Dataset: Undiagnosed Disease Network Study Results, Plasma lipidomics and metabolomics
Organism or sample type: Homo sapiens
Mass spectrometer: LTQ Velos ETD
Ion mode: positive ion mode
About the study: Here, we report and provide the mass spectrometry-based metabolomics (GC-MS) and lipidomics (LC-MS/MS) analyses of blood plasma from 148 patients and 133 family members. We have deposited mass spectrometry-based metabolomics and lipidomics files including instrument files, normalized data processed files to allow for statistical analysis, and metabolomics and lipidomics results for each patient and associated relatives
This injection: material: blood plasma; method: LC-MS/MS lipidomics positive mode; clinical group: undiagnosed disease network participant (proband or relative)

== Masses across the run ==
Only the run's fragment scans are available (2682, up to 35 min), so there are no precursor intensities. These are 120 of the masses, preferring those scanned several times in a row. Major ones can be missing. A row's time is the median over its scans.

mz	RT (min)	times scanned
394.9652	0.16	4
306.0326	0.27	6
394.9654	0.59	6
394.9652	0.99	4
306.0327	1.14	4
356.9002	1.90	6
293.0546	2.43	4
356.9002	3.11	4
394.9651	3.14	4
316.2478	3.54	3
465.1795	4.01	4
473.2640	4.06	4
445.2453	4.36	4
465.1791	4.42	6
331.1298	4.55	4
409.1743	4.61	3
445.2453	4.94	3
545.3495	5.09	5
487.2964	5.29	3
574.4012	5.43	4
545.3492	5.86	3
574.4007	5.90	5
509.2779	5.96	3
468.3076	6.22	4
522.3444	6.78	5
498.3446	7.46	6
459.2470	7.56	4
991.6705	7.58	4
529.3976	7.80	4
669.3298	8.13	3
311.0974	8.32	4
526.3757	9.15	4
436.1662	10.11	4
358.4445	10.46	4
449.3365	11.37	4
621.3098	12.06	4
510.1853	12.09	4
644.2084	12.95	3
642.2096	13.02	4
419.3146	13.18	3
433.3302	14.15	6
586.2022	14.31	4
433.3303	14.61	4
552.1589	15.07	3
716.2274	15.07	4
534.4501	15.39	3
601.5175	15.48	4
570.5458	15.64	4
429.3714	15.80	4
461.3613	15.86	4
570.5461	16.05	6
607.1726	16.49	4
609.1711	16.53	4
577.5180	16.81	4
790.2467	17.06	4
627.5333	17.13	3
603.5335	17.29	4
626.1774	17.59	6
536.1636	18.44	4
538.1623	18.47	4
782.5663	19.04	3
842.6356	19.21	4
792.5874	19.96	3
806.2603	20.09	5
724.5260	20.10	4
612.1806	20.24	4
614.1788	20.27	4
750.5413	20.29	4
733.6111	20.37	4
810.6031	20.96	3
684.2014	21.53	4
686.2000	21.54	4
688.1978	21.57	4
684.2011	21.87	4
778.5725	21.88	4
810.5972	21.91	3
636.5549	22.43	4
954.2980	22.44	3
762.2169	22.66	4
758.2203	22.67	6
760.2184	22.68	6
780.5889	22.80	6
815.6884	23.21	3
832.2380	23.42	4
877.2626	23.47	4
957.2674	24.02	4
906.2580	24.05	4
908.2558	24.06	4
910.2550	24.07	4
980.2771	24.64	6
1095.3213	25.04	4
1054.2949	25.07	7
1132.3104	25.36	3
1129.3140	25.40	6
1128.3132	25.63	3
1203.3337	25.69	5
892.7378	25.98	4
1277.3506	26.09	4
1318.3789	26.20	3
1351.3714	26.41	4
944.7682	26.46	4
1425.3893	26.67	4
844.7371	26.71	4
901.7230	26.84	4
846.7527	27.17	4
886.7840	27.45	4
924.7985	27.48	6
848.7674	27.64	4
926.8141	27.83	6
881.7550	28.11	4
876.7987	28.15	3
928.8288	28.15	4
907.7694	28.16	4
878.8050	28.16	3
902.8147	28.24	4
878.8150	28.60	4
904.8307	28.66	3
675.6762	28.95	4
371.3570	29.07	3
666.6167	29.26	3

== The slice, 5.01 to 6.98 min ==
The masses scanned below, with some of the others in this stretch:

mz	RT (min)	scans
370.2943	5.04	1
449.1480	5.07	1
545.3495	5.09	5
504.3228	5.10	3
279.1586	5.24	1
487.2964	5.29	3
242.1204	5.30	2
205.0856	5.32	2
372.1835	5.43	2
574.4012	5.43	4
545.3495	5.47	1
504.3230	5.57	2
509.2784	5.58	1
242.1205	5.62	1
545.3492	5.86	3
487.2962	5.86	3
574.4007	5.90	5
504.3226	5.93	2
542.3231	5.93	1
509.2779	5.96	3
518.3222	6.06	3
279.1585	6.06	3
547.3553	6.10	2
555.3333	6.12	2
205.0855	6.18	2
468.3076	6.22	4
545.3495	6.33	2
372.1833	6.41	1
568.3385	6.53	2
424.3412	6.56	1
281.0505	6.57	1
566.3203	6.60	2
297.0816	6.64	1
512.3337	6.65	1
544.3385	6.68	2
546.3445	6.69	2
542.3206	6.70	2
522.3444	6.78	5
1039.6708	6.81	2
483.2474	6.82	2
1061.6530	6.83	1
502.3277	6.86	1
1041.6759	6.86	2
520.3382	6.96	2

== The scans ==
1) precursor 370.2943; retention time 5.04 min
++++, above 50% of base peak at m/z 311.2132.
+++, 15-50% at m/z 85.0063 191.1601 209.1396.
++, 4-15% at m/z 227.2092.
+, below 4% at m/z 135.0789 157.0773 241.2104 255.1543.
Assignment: Best ion formula, uncertain: C21H40NO4+. This scan alone may not settle the call. Much of the strong signal is not assigned to this ion.

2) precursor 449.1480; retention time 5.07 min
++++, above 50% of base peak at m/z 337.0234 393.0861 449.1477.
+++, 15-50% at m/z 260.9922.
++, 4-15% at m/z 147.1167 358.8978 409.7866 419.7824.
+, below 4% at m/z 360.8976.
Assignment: Precursor loses C4H8 to 393.0861. Fragments with one fitting formula: 147.1167 C11H15+. Candidate ion formulas, none certain: C20H25N4O6S+, score 0.29. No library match.

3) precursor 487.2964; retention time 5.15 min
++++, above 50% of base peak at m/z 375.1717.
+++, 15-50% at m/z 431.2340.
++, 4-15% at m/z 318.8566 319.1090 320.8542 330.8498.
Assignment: Likely formula C29H43O4P ([M+H]+, ion C29H44O4P+). This scan alone may not settle the call.
Annotated peaks:
- 319.1090 C17H20O4P+
- 375.1717 C21H28O4P+
- 431.2340 C25H36O4P+
Chance of each structure for C29H43O4P [M+H]+:
- 0.43 CC(C)(C)c1cc2c(c(C(C)(C)C)c1)OP(=O)(O)Oc1c(cc(C(C)(C)C)cc1C(C)(C)C)C2
- 0.03 CC(C)(C)c1ccc2c(C(C)(C)C)c1Cc1c(C(C)(C)C)ccc(c1C(C)(C)C)OP(=O)(O)O2
- 0.03 COP1(=O)Oc2c(cc(C(C)(C)C)cc2C(C)(C)C)-c2cc(C(C)(C)C)cc(C(C)(C)C)c2O1
- 0.03 CC(C)(C)c1cc2c(c(C(C)(C)C)c1)Cc1c(cc(C(C)(C)C)cc1C(C)(C)C)OP(=O)(O)O2
- 0.48 other

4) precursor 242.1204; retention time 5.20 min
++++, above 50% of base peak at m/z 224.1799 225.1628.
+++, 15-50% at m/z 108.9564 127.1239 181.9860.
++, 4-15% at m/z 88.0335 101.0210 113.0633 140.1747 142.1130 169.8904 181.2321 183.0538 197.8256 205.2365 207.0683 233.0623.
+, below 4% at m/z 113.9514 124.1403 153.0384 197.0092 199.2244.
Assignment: Best ion formula, uncertain: C12H20NO2S+. This scan alone may not settle the call. Much of the strong signal is not assigned to this ion.

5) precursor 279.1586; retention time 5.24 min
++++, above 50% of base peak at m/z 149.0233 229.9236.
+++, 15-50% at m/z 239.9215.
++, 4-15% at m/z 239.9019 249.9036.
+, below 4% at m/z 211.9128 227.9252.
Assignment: Tentatively Dibutyl phthalate, CCCCOC(=O)c1ccccc1C(=O)OCCCC or a related isomer (C16H22O4, [M+H]+).
Annotated peaks:
- 149.0233 C8H5O3+

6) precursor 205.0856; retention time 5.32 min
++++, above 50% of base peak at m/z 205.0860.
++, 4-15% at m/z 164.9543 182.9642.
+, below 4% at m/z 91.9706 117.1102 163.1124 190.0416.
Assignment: Best ion formula, uncertain: C12H13O3+. This scan alone may not settle the call.

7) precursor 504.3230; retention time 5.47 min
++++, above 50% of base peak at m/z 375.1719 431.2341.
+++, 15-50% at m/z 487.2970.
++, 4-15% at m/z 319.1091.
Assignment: Best ion formula, uncertain: C29H47NO4P+.
Annotated peaks:
- 319.1091 C17H20O4P+
- 375.1719 C21H28O4P+
- 431.2341 C25H36O4P+
- 487.2970 C29H44O4P+
Chance of each structure for C29H43O4P [M+NH4]+:
- 0.47 CC(C)(C)c1cc2c(c(C(C)(C)C)c1)OP(=O)(O)Oc1c(cc(C(C)(C)C)cc1C(C)(C)C)C2
- 0.53 other

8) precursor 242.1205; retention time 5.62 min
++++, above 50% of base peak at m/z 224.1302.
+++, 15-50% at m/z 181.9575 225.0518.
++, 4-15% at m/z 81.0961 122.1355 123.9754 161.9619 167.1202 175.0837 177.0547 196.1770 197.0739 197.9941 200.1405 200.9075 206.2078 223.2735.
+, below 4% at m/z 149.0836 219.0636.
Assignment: Best ion formula, uncertain: C12H20NO2S+. This scan alone may not settle the call. Much of the strong signal is not assigned to this ion.

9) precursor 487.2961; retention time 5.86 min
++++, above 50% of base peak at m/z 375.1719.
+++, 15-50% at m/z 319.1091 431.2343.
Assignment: [M+H]+ of C29H43O4P; best candidate, uncertain: CC(C)(C)c1cc2c(c(C(C)(C)C)c1)OP(=O)(O)Oc1c(cc(C(C)(C)C)cc1C(C)(C)C)C2.
Annotated peaks:
- 319.1091 C17H20O4P+
- 375.1719 C21H28O4P+
- 431.2343 C25H36O4P+
Chance of each structure for C29H43O4P [M+H]+:
- 0.53 CC(C)(C)c1cc2c(c(C(C)(C)C)c1)OP(=O)(O)Oc1c(cc(C(C)(C)C)cc1C(C)(C)C)C2
- 0.04 CC(C)(C)c1ccc2c(C(C)(C)C)c1Cc1c(C(C)(C)C)ccc(c1C(C)(C)C)OP(=O)(O)O2
- 0.04 COP1(=O)Oc2c(cc(C(C)(C)C)cc2C(C)(C)C)-c2cc(C(C)(C)C)cc(C(C)(C)C)c2O1
- 0.04 CC(C)(C)c1cc2c(c(C(C)(C)C)c1)Cc1c(cc(C(C)(C)C)cc1C(C)(C)C)OP(=O)(O)O2
- 0.35 other

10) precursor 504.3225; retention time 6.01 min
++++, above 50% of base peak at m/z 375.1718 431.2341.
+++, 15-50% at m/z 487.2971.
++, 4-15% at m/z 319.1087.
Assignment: Elutes with scan 9, and the two masses fit one molecule, C29H43O4P, as [M+H]+ there and [M+NH4]+ here. So this ion is probably C29H47NO4P+.
Annotated peaks:
- 319.1087 C17H20O4P+
- 375.1718 C21H28O4P+
- 431.2341 C25H36O4P+
- 487.2971 C29H44O4P+
Chance of each structure for C29H43O4P [M+NH4]+:
- 0.47 CC(C)(C)c1cc2c(c(C(C)(C)C)c1)OP(=O)(O)Oc1c(cc(C(C)(C)C)cc1C(C)(C)C)C2
- 0.53 other

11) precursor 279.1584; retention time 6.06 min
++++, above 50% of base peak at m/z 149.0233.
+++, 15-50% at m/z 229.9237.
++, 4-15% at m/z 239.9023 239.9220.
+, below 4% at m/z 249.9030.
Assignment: Tentatively Dibutyl phthalate, CCCCOC(=O)c1ccccc1C(=O)OCCCC or a related isomer (C16H22O4, [M+H]+).
Annotated peaks:
- 149.0233 C8H5O3+

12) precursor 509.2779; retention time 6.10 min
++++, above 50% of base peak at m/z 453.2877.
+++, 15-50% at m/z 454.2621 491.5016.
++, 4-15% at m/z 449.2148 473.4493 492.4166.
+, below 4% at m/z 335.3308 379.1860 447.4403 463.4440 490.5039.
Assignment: Likely formula C29H43O4P ([M+Na]+, ion C29H43NaO4P+). This ion alone may not settle the call.

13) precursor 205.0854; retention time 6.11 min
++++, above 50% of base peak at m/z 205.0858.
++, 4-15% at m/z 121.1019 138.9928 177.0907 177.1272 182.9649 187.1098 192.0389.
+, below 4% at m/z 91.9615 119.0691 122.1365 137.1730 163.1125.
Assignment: Best ion formula, uncertain: C12H13O3+. This scan alone may not settle the call.

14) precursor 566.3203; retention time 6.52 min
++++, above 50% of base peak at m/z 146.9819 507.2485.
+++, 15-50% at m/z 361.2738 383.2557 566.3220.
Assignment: Likely the lipid LPC 20:4 (C28H50NO7P, [M+Na]+).
Annotated peaks:
- 146.9819 C2H5NaO4P+
- 361.2738 C23H37O3+
- 507.2485 C25H41NaO7P+
- 566.3220 C28H50NNaO7P+ (precursor)

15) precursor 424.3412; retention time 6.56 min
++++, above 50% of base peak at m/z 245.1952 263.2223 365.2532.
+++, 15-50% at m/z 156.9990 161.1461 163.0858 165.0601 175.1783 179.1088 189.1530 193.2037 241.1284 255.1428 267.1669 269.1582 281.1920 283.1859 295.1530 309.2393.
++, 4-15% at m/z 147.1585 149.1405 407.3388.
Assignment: Best ion formula, uncertain: C25H46NO4+. This scan alone may not settle the call. Much of the strong signal is not assigned to this ion.

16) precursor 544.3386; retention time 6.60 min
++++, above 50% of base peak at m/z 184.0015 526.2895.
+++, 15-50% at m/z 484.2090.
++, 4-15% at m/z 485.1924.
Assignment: Best ion formula, uncertain: C28H51NO7P+. This scan alone may not settle the call. Much of the strong signal is not assigned to this ion.

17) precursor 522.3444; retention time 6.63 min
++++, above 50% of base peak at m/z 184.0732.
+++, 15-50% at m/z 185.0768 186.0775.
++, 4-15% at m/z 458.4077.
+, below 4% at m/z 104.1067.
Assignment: Best ion formula, uncertain: C26H51NO7P+. What was isolated is the M+2 isotope of that ion.

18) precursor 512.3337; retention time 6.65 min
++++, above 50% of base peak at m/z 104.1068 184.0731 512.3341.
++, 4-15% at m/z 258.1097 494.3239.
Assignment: Tentatively the lipid LPC 16:0;O (C24H50NO8P, [M+H]+).
Annotated peaks:
- 104.1068 C5H14NO+
- 184.0731 C5H15NO4P+
- 258.1097 C8H21NO6P+
- 494.3239 C24H49NO7P+
- 512.3341 C24H51NO8P+ (precursor)

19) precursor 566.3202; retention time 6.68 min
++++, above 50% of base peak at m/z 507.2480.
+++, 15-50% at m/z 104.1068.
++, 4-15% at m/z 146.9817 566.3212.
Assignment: Likely the lipid LPC 20:4 (C28H50NO7P, [M+Na]+).
Annotated peaks:
- 104.1068 C5H14NO+
- 146.9817 C2H5NaO4P+
- 507.2480 C25H41NaO7P+
- 566.3212 C28H50NNaO7P+ (precursor)

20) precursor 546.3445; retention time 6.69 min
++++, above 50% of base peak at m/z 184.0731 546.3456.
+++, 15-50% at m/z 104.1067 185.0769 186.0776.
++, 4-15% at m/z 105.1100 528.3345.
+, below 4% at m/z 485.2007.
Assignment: Precursor loses H2O to 528.3345. Fragments with one fitting formula: 104.1067 C5H14NO+. No formula scored well. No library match.

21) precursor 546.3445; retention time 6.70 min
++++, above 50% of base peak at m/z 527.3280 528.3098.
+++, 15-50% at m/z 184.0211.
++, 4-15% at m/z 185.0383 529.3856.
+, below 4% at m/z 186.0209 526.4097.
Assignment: Candidate ion formulas, none certain: C28H52NO7S+, score 0.16. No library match.

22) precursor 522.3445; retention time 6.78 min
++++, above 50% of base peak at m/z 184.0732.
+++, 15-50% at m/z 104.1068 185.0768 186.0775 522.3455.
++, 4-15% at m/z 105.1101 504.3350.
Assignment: Tentatively the lipid LPC 18:2 (C26H50NO7P, [M+H]+). What was isolated is the M+2 isotope of that ion.

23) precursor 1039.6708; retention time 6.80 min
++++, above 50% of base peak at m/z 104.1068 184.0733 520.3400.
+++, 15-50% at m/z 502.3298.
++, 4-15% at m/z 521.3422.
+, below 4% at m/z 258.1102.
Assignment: Best ion formula, uncertain: C52H101N2O14P2+.
Annotated peaks:
- 104.1068 C5H14NO+
- 184.0733 C5H15NO4P+

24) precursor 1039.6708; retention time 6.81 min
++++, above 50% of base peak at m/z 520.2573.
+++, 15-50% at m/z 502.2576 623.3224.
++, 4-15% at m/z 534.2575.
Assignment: Best ion formula, uncertain: C52H101N2O14P2+. This scan alone may not settle the call. Much of the strong signal is not assigned to this ion.

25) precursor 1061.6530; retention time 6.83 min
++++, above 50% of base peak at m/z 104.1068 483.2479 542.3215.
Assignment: The ion is C52H100N2NaO14P2+.
Annotated peaks:
- 104.1068 C5H14NO+

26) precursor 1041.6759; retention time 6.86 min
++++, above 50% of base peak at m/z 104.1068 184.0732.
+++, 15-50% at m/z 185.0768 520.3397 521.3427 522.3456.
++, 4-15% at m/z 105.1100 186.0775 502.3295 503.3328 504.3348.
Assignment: Best ion formula, uncertain: C52H101N2O14P2+. What was isolated is the M+2 isotope of that ion.

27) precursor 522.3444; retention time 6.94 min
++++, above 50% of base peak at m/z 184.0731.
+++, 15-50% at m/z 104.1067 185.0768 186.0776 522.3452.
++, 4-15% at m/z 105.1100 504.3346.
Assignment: Tentatively the lipid LPC 18:2 (C26H50NO7P, [M+H]+). What was isolated is the M+2 isotope of that ion.

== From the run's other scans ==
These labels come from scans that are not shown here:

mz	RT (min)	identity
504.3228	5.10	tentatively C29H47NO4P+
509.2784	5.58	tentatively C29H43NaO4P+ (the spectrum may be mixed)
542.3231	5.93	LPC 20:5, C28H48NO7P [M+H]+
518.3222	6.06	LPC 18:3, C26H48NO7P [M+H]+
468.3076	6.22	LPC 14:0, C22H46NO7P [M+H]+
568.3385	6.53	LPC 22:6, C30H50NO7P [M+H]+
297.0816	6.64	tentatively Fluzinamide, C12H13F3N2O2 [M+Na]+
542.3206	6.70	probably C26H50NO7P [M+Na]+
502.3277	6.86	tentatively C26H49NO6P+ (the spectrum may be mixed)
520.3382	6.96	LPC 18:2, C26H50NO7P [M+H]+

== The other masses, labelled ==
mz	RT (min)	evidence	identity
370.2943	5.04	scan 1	tentatively C21H40NO4+ (the spectrum may be mixed)
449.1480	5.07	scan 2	not assigned
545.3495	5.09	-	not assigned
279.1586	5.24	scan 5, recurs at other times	tentatively Dibutyl phthalate or an isomer, C16H22O4 [M+H]+, usually a lab contaminant (perhaps background, or a peak's tail)
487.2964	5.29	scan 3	probably C29H43O4P [M+H]+
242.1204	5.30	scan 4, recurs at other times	tentatively C12H20NO2S+ (the spectrum may be mixed) (perhaps background, or a peak's tail)
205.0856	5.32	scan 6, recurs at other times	tentatively C12H13O3+ (perhaps background, or a peak's tail)
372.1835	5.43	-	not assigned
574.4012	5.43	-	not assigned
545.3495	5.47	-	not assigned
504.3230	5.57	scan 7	tentatively C29H47NO4P+
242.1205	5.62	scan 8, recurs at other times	tentatively C12H20NO2S+ (the spectrum may be mixed) (perhaps background, or a peak's tail)
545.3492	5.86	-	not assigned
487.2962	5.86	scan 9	tentatively CC(C)(C)c1cc2c(c(C(C)(C)C)c1)OP(=O)(O)Oc1c(cc(C(C)(C)C)cc1C(C)(C)C)C2, C29H43O4P [M+H]+, usually a lab contaminant
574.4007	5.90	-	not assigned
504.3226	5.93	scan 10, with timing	probably [M+NH4]+ of the molecule that gives 487.2962 (C29H43O4P), usually a lab contaminant
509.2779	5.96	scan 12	probably C29H43O4P [M+Na]+
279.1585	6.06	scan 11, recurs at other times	tentatively Dibutyl phthalate or an isomer, C16H22O4 [M+H]+, usually a lab contaminant (perhaps background, or a peak's tail)
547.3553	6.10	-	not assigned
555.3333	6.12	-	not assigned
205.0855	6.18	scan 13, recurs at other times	tentatively C12H13O3+ (perhaps background, or a peak's tail)
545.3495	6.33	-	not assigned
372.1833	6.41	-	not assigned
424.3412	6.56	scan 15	tentatively C25H46NO4+ (the spectrum may be mixed)
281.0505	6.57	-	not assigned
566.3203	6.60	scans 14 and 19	likely LPC 20:4, C28H50NO7P [M+Na]+
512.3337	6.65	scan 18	tentatively LPC 16:0;O, C24H50NO8P [M+H]+
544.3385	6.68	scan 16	tentatively C28H51NO7P+ (the spectrum may be mixed)
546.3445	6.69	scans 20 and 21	not assigned
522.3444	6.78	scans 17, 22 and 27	perhaps an isotope peak of C26H51NO7P+
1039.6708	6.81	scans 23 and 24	tentatively C52H101N2O14P2+
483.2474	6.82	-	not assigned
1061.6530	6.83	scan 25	C52H100N2NaO14P2+
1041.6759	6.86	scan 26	perhaps an isotope peak of C52H101N2O14P2+

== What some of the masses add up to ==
- At 5.86 min, 2 masses probably come from one molecule, tentatively CC(C)(C)c1cc2c(c(C(C)(C)C)c1)OP(=O)(O)Oc1c(cc(C(C)(C)C)cc1C(C)(C)C)C2 (C29H43O4P), usually a lab contaminant: 487.2962 [M+H]+ and 504.3226 [M+NH4]+.